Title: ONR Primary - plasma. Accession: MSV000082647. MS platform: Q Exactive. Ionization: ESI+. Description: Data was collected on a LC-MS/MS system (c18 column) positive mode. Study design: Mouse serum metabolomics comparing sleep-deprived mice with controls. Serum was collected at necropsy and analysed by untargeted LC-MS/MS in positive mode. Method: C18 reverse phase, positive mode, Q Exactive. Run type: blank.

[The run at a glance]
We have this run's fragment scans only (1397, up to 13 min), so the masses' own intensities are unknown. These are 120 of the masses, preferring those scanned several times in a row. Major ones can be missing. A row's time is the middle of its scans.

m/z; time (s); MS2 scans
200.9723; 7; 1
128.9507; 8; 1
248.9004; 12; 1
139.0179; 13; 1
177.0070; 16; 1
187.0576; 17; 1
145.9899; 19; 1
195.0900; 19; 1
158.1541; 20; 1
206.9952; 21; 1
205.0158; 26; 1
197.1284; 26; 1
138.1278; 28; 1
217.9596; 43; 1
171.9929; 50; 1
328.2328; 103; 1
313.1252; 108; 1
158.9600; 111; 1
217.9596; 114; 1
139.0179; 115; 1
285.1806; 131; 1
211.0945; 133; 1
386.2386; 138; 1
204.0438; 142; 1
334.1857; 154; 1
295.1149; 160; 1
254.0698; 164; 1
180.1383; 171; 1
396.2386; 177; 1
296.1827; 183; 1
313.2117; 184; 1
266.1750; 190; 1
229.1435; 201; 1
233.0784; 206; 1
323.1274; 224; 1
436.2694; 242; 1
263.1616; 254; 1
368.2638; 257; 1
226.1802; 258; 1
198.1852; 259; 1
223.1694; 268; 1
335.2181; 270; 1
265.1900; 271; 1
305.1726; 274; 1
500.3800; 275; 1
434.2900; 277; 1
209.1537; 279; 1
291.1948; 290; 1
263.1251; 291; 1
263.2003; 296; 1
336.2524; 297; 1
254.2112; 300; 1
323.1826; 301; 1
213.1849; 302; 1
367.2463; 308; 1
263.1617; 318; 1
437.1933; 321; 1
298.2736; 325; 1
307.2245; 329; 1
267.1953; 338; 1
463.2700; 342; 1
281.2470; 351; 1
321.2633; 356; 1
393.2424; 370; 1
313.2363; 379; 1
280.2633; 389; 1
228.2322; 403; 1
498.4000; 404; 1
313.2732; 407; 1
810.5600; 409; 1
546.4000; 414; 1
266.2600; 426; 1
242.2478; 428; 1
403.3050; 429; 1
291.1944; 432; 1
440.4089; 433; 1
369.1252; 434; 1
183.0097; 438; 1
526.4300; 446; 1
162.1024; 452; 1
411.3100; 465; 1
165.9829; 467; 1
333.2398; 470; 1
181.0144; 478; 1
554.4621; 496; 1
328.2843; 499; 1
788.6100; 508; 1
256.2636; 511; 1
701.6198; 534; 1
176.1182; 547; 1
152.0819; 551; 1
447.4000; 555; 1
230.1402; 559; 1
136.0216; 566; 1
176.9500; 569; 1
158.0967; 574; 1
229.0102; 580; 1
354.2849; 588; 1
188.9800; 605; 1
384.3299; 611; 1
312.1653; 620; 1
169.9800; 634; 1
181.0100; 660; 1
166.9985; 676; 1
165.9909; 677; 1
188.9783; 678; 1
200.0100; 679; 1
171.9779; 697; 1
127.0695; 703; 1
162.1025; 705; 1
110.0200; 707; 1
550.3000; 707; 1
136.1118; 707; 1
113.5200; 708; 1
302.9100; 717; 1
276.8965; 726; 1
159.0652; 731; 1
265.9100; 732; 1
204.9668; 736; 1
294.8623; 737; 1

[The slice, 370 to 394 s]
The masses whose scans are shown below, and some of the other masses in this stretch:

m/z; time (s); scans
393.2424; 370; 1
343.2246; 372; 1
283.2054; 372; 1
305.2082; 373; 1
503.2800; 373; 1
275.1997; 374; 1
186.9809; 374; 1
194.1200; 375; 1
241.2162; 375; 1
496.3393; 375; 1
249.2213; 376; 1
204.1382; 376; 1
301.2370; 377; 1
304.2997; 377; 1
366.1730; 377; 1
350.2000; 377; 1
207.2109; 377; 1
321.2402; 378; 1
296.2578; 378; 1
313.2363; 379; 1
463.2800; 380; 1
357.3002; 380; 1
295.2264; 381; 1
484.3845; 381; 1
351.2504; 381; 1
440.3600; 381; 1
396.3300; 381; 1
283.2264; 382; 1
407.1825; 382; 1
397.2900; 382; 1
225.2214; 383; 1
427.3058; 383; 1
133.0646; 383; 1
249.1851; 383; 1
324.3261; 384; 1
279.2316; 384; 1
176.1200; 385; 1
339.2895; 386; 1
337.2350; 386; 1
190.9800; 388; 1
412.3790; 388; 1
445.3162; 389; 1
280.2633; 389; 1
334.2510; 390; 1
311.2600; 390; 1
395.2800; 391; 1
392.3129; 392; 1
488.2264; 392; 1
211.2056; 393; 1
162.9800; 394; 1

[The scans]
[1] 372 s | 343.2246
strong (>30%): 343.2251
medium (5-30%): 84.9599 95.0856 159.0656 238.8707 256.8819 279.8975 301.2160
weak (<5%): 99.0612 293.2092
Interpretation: Ion formula probably C20H32NaO3+. This ion alone may not settle the call.

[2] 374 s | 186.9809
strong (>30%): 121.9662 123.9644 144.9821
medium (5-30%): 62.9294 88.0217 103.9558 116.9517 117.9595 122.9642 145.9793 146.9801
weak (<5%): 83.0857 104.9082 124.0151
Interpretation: Reads as inorganic or metal-containing ion.

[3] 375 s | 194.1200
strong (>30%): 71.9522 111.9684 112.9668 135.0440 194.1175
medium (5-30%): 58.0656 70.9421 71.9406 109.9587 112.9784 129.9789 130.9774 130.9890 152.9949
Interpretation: Likely formula C11H15NO2 ([M+H]+, ion C11H16NO2+). Much of the strong signal is not assigned to this ion.

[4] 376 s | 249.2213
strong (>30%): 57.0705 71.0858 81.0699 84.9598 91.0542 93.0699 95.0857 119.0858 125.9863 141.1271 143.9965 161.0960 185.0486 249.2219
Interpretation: Composition C17H29O+; not identified further.
Assigned peaks: 249.2219 = precursor | 141.1271 = C9H17O+ | 119.0858 = C9H11+ | 95.0857 = C7H11+ | 93.0699 = C7H9+ | 91.0542 = C7H7+ | 81.0699 = C6H9+ | 71.0858 = C5H11+ | 57.0705 = C4H9+

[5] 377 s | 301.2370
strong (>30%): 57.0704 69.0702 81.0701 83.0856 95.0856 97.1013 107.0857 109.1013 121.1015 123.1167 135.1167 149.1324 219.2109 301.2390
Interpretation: Likely formula C17H32O4 ([M+H]+, ion C17H33O4+).
Possible structures for C17H32O4 [M+H]+ (probability): 0.46 Heptadecanedioic acid, O=C(O)CCCCCCCCCCCCCCCC(=O)O | 0.54 other
Assigned peaks: 301.2390 = precursor | 219.2109 = C16H27+ | 149.1324 = C11H17+ | 135.1167 = C10H15+ | 123.1167 = C9H15+ | 121.1015 = C9H13+ | 109.1013 = C8H13+ | 107.0857 = C8H11+ | 97.1013 = C7H13+ | 95.0856 = C7H11+ | 83.0856 = C6H11+ | 81.0701 = C6H9+ | 69.0702 = C5H9+ | 57.0704 = C4H9+

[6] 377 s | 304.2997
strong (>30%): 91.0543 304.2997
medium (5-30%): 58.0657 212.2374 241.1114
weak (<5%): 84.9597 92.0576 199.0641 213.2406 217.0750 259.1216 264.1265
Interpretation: [M]+ of C21H38N: Benzododecinium, CCCCCCCCCCCC[N+](C)(C)Cc1ccccc1, or an isomer much like it. Likely class: Benzene and substituted derivatives.
Assigned peaks: 304.2997 = precursor | 212.2374 = C14H30N+ (loss of C7H8) | 91.0543 = C7H7+ | 58.0657 = C3H8N+

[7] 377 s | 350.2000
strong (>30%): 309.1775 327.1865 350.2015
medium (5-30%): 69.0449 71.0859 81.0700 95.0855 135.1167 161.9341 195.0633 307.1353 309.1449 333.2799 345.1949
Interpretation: By mass alone: 135.1167 C10H15+, 95.0855 C7H11+, 81.0700 C6H9+, 71.0859 C5H11+, 69.0449 C3H5N2+. Formula: undetermined. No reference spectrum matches.

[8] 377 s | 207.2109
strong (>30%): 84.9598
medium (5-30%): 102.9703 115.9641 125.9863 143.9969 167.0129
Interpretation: Ion formula probably C15H27+. This ion alone may not settle the call. Much of the strong signal is not assigned to this ion.

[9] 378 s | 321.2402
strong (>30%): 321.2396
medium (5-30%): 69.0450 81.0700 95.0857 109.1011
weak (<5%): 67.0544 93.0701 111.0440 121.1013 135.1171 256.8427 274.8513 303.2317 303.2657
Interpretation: Tentatively FA 18:1+1O, CCCCCCCCC1OC1CCCCCCCC(=O)O or a related isomer (C18H34O3, [M+Na]+). This scan alone may not settle the call.
Possible structures for C18H34O3 [M+Na]+ (probability): 0.35 FA 18:1+1O, CCCCCCCCC1OC1CCCCCCCC(=O)O | 0.03 8-[3-(2-hydroxyoctyl)oxiran-2-yl]octanal, CCCCCCC(O)CC1OC1CCCCCCCC=O | 0.62 other
Assigned peaks: 321.2396 = precursor | 135.1171 = C10H15+ | 121.1013 = C9H13+ | 111.0440 = C6H7O2+ | 109.1011 = C8H13+ | 95.0857 = C7H11+ | 93.0701 = C7H9+ | 81.0700 = C6H9+ | 67.0544 = C5H7+

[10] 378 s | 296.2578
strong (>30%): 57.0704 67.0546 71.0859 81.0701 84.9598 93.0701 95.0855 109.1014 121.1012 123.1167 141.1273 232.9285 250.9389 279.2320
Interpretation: Ion formula probably C18H34NO2+.
Assigned peaks: 279.2320 = C18H31O2+ (loss of NH3) | 141.1273 = C9H17O+ | 123.1167 = C9H15+ | 121.1012 = C9H13+ | 109.1014 = C8H13+ | 95.0855 = C7H11+ | 93.0701 = C7H9+ | 81.0701 = C6H9+ | 71.0859 = C5H11+ | 67.0546 = C5H7+ | 57.0704 = C4H9+

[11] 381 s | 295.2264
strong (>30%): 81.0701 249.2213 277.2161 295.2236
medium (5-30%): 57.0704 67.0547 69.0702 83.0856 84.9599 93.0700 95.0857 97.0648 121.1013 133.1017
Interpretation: Likely formula C18H30O3 ([M+H]+, ion C18H31O3+).
Assigned peaks: 295.2236 = precursor | 277.2161 = C18H29O2+ (loss of H2O) | 249.2213 = C17H29O+ (loss of CH2O2) | 133.1017 = C10H13+ | 121.1013 = C9H13+ | 97.0648 = C6H9O+ | 95.0857 = C7H11+ | 93.0700 = C7H9+ | 83.0856 = C6H11+ | 81.0701 = C6H9+ | 69.0702 = C5H9+ | 67.0547 = C5H7+ | 57.0704 = C4H9+

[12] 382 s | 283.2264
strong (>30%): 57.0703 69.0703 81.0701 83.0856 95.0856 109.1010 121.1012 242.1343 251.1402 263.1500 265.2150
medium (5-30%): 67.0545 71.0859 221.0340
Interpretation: Composition C17H31O3+; not identified further. This scan alone may not settle the call.
Assigned peaks: 121.1012 = C9H13+ | 109.1010 = C8H13+ | 95.0856 = C7H11+ | 83.0856 = C6H11+ | 81.0701 = C6H9+ | 71.0859 = C5H11+ | 69.0703 = C5H9+ | 67.0545 = C5H7+ | 57.0703 = C4H9+

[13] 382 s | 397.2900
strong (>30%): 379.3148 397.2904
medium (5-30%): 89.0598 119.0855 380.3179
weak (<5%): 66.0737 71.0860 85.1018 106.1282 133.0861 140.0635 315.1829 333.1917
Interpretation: By mass alone: 133.0861 C6H13O3+, 119.0855 C9H11+, 89.0598 C4H9O2+, 85.1018 C6H13+. Formula: undetermined. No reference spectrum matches.

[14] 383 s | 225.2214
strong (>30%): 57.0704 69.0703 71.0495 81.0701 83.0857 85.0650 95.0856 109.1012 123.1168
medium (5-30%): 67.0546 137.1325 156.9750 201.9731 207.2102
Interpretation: Composition C15H29O+; not identified further.
Assigned peaks: 207.2102 = C15H27+ (loss of H2O) | 137.1325 = C10H17+ (loss of C5H12O) | 123.1168 = C9H15+ | 109.1012 = C8H13+ | 95.0856 = C7H11+ | 85.0650 = C5H9O+ | 83.0857 = C6H11+ | 81.0701 = C6H9+ | 71.0495 = C4H7O+ | 69.0703 = C5H9+ | 67.0546 = C5H7+ | 57.0704 = C4H9+

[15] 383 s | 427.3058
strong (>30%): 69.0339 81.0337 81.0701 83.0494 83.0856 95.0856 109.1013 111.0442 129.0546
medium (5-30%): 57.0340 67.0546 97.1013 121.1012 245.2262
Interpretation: Composition C24H43O6+; not identified further. Likely class: Fatty Acyls.
Possible structures (probability): 0.09 CCCCCC=CCC=CCCCCCCCC(=O)OC(CO)C1OCC(O)C1O as [M+H]+ | 0.04 CCCCCCC(O)CC=CCCCCCCCC(=O)OC(CO)C1OCC(O)C1O as [M+H-H2O]+ | 0.87 other
Assigned peaks: 245.2262 = C18H29+ | 129.0546 = C6H9O3+ | 121.1012 = C9H13+ | 111.0442 = C6H7O2+ | 109.1013 = C8H13+ | 97.1013 = C7H13+ | 95.0856 = C7H11+ | 83.0856 = C6H11+ | 83.0494 = C5H7O+ | 81.0701 = C6H9+ | 81.0337 = C5H5O+ | 69.0339 = C4H5O+ | 67.0546 = C5H7+ | 57.0340 = C3H5O+

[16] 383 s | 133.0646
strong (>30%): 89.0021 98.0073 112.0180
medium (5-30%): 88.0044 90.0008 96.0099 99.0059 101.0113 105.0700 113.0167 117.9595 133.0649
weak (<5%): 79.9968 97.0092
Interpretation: Composition C9H9O+; not identified further. This scan alone may not settle the call. Much of the strong signal is not assigned to this ion.

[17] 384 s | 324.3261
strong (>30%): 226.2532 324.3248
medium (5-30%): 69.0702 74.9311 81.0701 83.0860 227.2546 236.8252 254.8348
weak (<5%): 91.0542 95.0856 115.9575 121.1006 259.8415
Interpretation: Ion formula probably C21H42NO+.
Assigned peaks: 324.3248 = precursor | 226.2532 = C15H32N+ (loss of C6H10O) | 121.1006 = C9H13+ | 95.0856 = C7H11+ | 91.0542 = C7H7+ | 83.0860 = C6H11+ | 81.0701 = C6H9+ | 69.0702 = C5H9+

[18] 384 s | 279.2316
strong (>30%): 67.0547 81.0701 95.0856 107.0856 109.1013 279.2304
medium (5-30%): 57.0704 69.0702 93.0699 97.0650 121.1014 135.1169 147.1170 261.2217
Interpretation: Composition C18H31O2+; not identified further.
Assigned peaks: 279.2304 = precursor | 261.2217 = C18H29O+ (loss of H2O) | 147.1170 = C11H15+ | 135.1169 = C10H15+ | 121.1014 = C9H13+ | 109.1013 = C8H13+ | 107.0856 = C8H11+ | 97.0650 = C6H9O+ | 95.0856 = C7H11+ | 93.0699 = C7H9+ | 81.0701 = C6H9+ | 69.0702 = C5H9+ | 67.0547 = C5H7+ | 57.0704 = C4H9+

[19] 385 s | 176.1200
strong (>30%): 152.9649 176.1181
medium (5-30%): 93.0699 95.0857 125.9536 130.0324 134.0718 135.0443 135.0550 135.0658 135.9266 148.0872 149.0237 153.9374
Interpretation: By mass alone: 148.0872 C8H10N3+, 95.0857 C7H11+, 93.0699 C7H9+. Formula: undetermined. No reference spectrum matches.

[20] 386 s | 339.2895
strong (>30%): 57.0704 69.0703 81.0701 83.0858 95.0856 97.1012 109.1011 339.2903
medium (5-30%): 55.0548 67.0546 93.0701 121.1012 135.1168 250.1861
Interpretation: Likely formula C21H40O4 ([M+H-H2O]+, ion C21H39O3+). Likely class: Glycerolipids.
Assigned peaks: 339.2903 = precursor | 135.1168 = C10H15+ | 121.1012 = C9H13+ | 109.1011 = C8H13+ | 97.1012 = C7H13+ | 95.0856 = C7H11+ | 93.0701 = C7H9+ | 83.0858 = C6H11+ | 81.0701 = C6H9+ | 69.0703 = C5H9+ | 67.0546 = C5H7+ | 57.0704 = C4H9+ | 55.0548 = C4H7+

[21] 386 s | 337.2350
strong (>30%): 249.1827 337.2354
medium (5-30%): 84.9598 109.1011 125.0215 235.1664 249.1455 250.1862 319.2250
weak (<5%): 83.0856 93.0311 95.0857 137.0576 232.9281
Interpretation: Ion formula probably C18H34NaO4+.
Assigned peaks: 337.2354 = precursor | 319.2250 = C18H32NaO3+ (loss of H2O) | 249.1827 = C14H26NaO2+ (loss of C4H8O2) | 249.1455 = C13H22NaO3+ (loss of C5H12O) | 235.1664 = C13H24NaO2+ | 137.0576 = C6H10NaO2+ | 125.0215 = C4H6NaO3+ | 109.1011 = C8H13+ | 95.0857 = C7H11+

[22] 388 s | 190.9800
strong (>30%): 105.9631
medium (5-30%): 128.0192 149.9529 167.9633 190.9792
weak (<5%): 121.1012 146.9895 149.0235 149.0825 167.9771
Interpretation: Reads as inorganic or metal-containing ion.

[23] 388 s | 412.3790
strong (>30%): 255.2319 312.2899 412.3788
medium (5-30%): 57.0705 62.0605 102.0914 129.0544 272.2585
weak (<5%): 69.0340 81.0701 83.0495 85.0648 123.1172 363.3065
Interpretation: Likely formula C25H49NO3 ([M+H]+, ion C25H50NO3+).
Possible structures for C25H49NO3 [M+H]+ (probability): 0.18 CCCCCCCCCCCCCC(=O)OCCN1C(C)(C)CC(O)CC1(C)C (in silico) | 0.82 other
Assigned peaks: 412.3788 = precursor | 312.2899 = C19H38NO2+ | 272.2585 = C16H34NO2+ | 255.2319 = C16H31O2+ | 129.0544 = C6H9O3+ | 123.1172 = C9H15+ | 102.0914 = C5H12NO+ | 85.0648 = C5H9O+ | 83.0495 = C5H7O+ | 81.0701 = C6H9+ | 69.0340 = C4H5O+ | 62.0605 = C2H8NO+ | 57.0705 = C4H9+

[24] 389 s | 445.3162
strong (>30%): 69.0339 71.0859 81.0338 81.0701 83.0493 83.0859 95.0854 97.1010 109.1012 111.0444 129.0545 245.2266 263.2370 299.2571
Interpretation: Composition C24H45O7+; not identified further.
Assigned peaks: 299.2571 = C18H35O3+ | 263.2370 = C18H31O+ | 129.0545 = C6H9O3+ | 111.0444 = C6H7O2+ | 109.1012 = C8H13+ | 97.1010 = C7H13+ | 95.0854 = C7H11+ | 83.0859 = C6H11+ | 83.0493 = C5H7O+ | 81.0701 = C6H9+ | 81.0338 = C5H5O+ | 71.0859 = C5H11+ | 69.0339 = C4H5O+

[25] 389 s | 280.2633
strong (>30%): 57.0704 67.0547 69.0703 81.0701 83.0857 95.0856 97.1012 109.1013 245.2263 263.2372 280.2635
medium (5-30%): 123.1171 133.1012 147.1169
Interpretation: Composition C18H34NO+; not identified further. Likely class: Fatty Acyls.
Assigned peaks: 280.2635 = precursor | 263.2372 = C18H31O+ (loss of NH3) | 245.2263 = C18H29+ (loss of H2O + NH3) | 147.1169 = C11H15+ | 133.1012 = C10H13+ | 123.1171 = C9H15+ | 109.1013 = C8H13+ | 97.1012 = C7H13+ | 95.0856 = C7H11+ | 83.0857 = C6H11+ | 81.0701 = C6H9+ | 69.0703 = C5H9+ | 67.0547 = C5H7+ | 57.0704 = C4H9+

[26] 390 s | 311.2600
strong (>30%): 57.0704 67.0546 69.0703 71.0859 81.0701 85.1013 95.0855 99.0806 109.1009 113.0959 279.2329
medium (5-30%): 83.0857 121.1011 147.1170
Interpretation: Tentatively the lipid FA 18:2;O methyl ester (C19H34O3, [M+H]+).
Assigned peaks: 279.2329 = C18H31O2+ (loss of CH4O) | 147.1170 = C11H15+ | 121.1011 = C9H13+ | 113.0959 = C7H13O+ | 109.1009 = C8H13+ | 99.0806 = C6H11O+ | 95.0855 = C7H11+ | 85.1013 = C6H13+ | 83.0857 = C6H11+ | 81.0701 = C6H9+ | 71.0859 = C5H11+ | 69.0703 = C5H9+ | 67.0546 = C5H7+ | 57.0704 = C4H9+

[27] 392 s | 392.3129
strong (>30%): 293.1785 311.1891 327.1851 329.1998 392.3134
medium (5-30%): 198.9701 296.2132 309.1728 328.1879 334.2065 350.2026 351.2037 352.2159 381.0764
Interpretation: Composition C22H43NNaO3+; not identified further. This ion alone may not settle the call. Much of the strong signal is not assigned to this ion.

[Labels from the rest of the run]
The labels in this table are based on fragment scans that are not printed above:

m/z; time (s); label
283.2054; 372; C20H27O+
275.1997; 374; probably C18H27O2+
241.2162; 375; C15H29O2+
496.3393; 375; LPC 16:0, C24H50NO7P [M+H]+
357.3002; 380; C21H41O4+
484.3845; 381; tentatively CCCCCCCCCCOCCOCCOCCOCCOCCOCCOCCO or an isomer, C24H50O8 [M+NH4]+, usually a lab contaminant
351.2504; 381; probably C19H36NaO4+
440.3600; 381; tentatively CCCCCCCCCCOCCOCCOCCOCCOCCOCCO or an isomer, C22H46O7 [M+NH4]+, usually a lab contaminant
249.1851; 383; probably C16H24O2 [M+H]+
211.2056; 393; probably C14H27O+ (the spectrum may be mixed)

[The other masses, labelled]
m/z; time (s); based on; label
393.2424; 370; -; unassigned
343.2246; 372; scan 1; tentatively C20H32NaO3+
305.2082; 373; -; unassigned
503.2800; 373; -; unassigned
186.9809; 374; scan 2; probably an inorganic or metal-containing ion
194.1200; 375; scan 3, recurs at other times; probably C11H15NO2 [M+H]+ (the spectrum may be mixed) (perhaps background, or a peak's tail)
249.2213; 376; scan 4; C17H29O+
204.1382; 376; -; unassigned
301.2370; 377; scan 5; probably C17H32O4 [M+H]+
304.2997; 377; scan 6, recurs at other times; Benzododecinium or an isomer, C21H38N [M]+, usually a lab contaminant (perhaps background, or a peak's tail)
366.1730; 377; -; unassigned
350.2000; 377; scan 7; unassigned
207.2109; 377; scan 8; tentatively C15H27+ (the spectrum may be mixed)
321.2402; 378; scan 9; tentatively FA 18:1+1O or an isomer, C18H34O3 [M+Na]+
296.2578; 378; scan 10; tentatively C18H34NO2+
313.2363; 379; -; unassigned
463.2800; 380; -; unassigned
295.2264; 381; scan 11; probably C18H30O3 [M+H]+
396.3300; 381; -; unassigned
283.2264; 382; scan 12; probably C17H31O3+
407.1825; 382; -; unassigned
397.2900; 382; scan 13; unassigned
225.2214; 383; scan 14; C15H29O+
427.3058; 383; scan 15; C24H43O6+
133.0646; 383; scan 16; probably C9H9O+ (the spectrum may be mixed)
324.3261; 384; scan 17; tentatively C21H42NO+
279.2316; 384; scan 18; C18H31O2+
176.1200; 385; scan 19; unassigned
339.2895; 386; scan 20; probably C21H40O4 [M+H-H2O]+
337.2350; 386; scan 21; tentatively C18H34NaO4+
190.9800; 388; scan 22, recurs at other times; probably an inorganic or metal-containing ion (perhaps background, or a peak's tail)
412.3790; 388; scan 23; probably C25H49NO3 [M+H]+
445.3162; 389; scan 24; C24H45O7+
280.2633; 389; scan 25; C18H34NO+
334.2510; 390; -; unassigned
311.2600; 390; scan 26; tentatively FA 18:2;O methyl ester, C19H34O3 [M+H]+
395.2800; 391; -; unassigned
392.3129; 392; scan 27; probably C22H43NNaO3+ (the spectrum may be mixed)
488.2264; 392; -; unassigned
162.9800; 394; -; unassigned